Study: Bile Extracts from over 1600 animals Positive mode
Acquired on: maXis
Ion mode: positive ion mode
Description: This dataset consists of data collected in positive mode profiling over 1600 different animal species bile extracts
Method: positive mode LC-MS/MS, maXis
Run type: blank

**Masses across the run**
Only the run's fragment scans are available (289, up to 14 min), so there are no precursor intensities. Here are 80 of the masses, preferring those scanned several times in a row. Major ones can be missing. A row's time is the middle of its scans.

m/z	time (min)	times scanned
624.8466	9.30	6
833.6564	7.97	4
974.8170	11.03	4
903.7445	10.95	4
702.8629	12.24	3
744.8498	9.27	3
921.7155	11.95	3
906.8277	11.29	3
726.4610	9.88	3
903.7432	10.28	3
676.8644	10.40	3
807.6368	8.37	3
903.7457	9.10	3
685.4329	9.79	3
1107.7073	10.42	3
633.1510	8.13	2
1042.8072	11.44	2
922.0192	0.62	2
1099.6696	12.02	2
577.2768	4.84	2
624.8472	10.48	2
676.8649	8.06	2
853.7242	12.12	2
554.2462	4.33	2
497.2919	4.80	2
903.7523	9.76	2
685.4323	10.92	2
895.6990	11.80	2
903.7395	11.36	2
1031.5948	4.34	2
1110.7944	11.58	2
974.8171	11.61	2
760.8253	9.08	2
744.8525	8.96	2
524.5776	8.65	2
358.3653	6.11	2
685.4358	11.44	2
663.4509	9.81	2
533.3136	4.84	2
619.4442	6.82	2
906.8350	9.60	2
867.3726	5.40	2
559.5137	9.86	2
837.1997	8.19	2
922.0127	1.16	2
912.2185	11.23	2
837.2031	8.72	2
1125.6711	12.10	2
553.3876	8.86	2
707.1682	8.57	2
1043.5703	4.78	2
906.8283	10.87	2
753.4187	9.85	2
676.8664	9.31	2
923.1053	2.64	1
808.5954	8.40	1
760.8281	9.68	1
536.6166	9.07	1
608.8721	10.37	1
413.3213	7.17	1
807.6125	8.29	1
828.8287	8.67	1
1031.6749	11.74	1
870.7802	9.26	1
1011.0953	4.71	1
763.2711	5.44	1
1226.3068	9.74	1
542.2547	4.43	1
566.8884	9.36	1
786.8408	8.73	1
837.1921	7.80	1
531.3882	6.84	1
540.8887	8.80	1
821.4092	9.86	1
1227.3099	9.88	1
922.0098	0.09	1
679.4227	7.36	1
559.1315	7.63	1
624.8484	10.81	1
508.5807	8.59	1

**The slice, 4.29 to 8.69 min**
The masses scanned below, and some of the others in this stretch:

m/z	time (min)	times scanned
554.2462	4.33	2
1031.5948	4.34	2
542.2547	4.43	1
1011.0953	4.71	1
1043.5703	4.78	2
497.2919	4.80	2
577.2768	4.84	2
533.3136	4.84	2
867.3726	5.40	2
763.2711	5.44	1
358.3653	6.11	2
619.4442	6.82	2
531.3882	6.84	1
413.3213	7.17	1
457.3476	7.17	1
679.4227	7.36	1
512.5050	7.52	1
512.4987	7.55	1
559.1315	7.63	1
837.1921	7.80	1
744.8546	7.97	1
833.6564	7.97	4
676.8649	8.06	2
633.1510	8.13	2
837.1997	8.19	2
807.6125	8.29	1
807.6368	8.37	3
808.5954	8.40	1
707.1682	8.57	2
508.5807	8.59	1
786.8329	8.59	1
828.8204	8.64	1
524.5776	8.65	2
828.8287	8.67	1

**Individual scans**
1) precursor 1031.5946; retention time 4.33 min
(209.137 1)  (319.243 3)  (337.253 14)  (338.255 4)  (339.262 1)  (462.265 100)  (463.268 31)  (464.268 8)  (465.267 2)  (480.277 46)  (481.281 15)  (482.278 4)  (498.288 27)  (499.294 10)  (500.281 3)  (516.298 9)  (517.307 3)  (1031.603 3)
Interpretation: Composition C52H91N2O14S2+; not identified further. Confidence 1.00. Class: Steroids and steroid derivatives.

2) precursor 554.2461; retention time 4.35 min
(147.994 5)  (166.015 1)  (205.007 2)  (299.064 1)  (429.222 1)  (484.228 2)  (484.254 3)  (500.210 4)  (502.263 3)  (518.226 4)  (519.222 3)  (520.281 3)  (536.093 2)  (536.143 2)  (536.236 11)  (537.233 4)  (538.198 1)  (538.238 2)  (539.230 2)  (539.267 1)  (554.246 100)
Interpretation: Best ion formula, uncertain: C29H36N3O8+. This scan alone may not settle the call. Confidence 0.75.
Fragment ions:
554.246: C29H36N3O8+ (precursor)
536.236: C29H34N3O7+ (loss of H2O)
518.226: C29H32N3O6+ (loss of 2 H2O)
484.228: C27H34NO7+ (loss of C2H2N2O)
299.064: C15H11N2O5+
205.007: C5H5N2O7+

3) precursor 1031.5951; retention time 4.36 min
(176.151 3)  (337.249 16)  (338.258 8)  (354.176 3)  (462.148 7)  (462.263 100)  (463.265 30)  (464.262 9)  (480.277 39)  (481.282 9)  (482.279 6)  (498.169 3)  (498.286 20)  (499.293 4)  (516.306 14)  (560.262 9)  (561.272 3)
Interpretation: Composition C52H91N2O14S2+; not identified further. Confidence 1.00. Class: Steroids and steroid derivatives.

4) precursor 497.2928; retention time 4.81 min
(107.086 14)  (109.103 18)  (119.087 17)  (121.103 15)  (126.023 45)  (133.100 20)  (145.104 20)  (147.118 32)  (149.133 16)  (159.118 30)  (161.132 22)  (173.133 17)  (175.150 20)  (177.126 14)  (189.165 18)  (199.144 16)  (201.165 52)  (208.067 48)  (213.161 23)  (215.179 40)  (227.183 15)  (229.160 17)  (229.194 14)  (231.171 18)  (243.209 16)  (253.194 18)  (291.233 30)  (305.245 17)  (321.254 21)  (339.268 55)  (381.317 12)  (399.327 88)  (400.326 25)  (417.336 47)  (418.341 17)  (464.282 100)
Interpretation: Composition C27H45O6S+; not identified further. Confidence 0.95. Class: Steroids and steroid derivatives.
Fragment ions:
417.336: C27H45O3+ (loss of SO3)
399.327: C27H43O2+ (loss of H2O4S)
381.317: C24H45OS+
321.254: C24H33+
305.245: C20H33O2+
253.194: C19H25+
243.209: C18H27+
229.194: C17H25+
227.183: C14H27S+
215.179: C16H23+
213.161: C16H21+
201.165: C15H21+
177.126: C12H17O+
175.150: C10H23S+
173.133: C13H17+
161.132: C12H17+
159.118: C12H15+
149.133: C11H17+
147.118: C11H15+
145.104: C8H17S+
133.100: C10H13+
119.087: C6H15S+
107.086: C8H11+

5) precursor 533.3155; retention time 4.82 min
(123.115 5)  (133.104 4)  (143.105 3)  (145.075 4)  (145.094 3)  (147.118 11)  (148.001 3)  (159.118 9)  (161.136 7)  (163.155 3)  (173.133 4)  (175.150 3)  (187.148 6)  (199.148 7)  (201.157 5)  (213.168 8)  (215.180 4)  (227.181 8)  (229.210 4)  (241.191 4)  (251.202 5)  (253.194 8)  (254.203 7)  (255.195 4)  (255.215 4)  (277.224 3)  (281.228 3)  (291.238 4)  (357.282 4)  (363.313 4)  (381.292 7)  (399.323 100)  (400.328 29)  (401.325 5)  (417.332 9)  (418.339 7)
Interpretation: Composition C27H49O8S+; not identified further. Some main peaks are unassigned, so the spectrum may be mixed.

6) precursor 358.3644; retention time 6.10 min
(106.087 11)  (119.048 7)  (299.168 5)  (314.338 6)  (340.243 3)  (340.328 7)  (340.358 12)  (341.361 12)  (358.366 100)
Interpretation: Composition C22H48NO2+; not identified further. This scan alone may not settle the call.

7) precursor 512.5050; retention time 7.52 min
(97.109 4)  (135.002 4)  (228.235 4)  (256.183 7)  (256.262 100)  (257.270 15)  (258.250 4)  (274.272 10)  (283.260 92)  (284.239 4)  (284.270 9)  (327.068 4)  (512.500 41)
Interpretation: Composition C32H66NO3+; not identified further. Confidence 0.99.
Fragment ions:
512.500: C32H66NO3+ (precursor)
274.272: C16H36NO2+
256.262: C16H34NO+

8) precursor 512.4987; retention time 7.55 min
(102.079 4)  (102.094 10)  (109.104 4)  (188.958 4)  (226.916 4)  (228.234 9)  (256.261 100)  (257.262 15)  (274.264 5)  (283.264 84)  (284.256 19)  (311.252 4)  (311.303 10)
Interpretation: Composition C32H66NO3+; not identified further. Confidence 0.94.
Fragment ions:
284.256: C17H34NO2+
283.264: C18H35O2+
256.261: C16H34NO+

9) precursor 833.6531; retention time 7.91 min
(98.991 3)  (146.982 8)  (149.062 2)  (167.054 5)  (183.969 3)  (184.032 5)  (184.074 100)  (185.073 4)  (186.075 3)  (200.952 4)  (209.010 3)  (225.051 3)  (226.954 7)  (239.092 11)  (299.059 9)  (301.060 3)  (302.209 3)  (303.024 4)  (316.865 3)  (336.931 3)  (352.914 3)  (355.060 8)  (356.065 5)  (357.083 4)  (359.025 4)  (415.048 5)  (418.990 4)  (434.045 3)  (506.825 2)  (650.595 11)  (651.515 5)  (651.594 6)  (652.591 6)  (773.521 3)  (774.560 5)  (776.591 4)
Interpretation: Likely the lipid SM 44:6;O2 (C49H89N2O6P, [M+H]+). Confidence 0.76.

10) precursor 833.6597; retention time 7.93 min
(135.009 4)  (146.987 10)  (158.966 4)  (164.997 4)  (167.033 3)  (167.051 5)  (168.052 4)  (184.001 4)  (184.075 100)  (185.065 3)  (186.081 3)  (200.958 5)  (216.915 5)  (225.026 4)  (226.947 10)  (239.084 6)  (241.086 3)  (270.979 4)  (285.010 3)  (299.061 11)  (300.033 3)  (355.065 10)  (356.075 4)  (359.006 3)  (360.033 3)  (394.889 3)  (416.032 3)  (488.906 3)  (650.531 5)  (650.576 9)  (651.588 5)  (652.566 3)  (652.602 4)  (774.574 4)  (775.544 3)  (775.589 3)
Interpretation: Likely the lipid SM 44:6;O2 (C49H89N2O6P, [M+H]+). This scan alone may not settle the call. Confidence 0.71.
Fragment ions:
652.602: C44H78NO2+
184.001: C3H7NO6P+

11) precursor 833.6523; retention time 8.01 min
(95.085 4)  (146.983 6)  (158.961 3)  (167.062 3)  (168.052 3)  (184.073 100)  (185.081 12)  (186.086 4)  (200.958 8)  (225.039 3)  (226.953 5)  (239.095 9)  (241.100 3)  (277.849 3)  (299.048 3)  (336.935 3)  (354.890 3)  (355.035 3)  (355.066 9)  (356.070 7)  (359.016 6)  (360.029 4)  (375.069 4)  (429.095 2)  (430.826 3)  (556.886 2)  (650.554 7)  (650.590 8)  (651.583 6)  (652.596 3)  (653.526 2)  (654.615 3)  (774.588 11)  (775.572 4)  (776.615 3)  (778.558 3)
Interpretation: Likely the lipid SM 44:6;O2 (C49H89N2O6P, [M+H]+). Confidence 0.76.
Fragment ions:
775.572: C45H80N2O6P+ (loss of C4H10)
184.073: C5H15NO4P+
146.983: C4H4O4P+
95.085: C7H11+

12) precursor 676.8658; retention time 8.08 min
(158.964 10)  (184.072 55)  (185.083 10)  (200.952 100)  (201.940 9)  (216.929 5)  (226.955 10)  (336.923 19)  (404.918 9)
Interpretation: Reads as inorganic or metal-containing ion. Confidence 0.80.

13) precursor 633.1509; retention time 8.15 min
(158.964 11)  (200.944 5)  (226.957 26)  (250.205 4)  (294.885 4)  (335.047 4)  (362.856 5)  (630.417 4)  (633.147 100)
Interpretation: Reads as siloxane background ion. This scan alone may not settle the call. Confidence 0.93.

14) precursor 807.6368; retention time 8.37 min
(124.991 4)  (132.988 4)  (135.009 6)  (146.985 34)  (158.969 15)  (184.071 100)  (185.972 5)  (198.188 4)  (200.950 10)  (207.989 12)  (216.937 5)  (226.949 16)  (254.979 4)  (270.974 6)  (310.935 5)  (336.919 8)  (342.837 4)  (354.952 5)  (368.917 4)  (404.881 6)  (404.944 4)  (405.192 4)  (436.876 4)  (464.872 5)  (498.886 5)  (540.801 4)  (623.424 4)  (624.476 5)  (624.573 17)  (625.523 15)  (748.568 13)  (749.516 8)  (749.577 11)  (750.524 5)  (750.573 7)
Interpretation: C47H88N2O6P+; most likely C47H87N2O6P as [M+H]+. No structure assigned. Confidence 0.76. Class: Sphingolipids.
Fragment ions:
750.573: C44H81NO6P+ (loss of C3H7N)
749.577: C45H82O6P+ (loss of C2H6N2)
748.568: C44H79NO6P+ (loss of C3H9N)
624.573: C42H74NO2+
624.476: C36H67NO5P+
184.071: C5H15NO4P+
146.985: C4H4O4P+

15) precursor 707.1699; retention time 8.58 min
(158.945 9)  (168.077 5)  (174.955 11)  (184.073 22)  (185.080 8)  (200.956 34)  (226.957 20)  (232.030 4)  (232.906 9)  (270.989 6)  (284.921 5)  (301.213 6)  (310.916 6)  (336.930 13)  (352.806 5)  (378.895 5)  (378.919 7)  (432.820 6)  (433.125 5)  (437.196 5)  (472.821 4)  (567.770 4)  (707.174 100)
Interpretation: Reads as siloxane background ion. This scan alone may not settle the call. Confidence 0.93.

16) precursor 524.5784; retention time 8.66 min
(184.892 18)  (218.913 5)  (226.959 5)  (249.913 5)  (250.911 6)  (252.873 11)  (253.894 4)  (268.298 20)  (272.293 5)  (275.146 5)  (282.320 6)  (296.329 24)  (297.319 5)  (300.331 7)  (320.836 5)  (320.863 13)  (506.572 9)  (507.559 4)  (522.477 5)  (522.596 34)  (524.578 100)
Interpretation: Best ion formula, uncertain: C35H74NO+. This scan alone may not settle the call.

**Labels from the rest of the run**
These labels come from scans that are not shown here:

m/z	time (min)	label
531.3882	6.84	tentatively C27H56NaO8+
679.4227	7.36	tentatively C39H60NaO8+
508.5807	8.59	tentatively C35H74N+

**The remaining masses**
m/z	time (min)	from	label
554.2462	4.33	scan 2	tentatively C29H36N3O8+
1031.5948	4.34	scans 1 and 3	C52H91N2O14S2+
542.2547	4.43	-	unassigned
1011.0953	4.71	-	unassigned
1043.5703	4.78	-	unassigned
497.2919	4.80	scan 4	C27H45O6S+
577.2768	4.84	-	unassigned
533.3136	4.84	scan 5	probably C27H49O8S+ (the spectrum may be mixed)
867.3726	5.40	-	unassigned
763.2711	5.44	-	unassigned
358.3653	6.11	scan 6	probably C22H48NO2+
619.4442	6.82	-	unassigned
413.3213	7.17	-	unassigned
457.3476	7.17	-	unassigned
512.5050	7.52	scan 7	C32H66NO3+
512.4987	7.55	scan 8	C32H66NO3+
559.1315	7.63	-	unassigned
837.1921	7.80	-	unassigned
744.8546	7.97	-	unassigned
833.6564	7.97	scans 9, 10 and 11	likely SM 44:6;O2, C49H89N2O6P [M+H]+
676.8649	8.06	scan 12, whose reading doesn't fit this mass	unassigned
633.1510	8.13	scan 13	probably a siloxane background ion
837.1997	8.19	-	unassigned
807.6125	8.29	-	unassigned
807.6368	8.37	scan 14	probably C47H87N2O6P [M+H]+
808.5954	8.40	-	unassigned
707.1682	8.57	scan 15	probably a siloxane background ion
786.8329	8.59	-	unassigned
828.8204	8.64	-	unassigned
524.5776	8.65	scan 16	tentatively C35H74NO+
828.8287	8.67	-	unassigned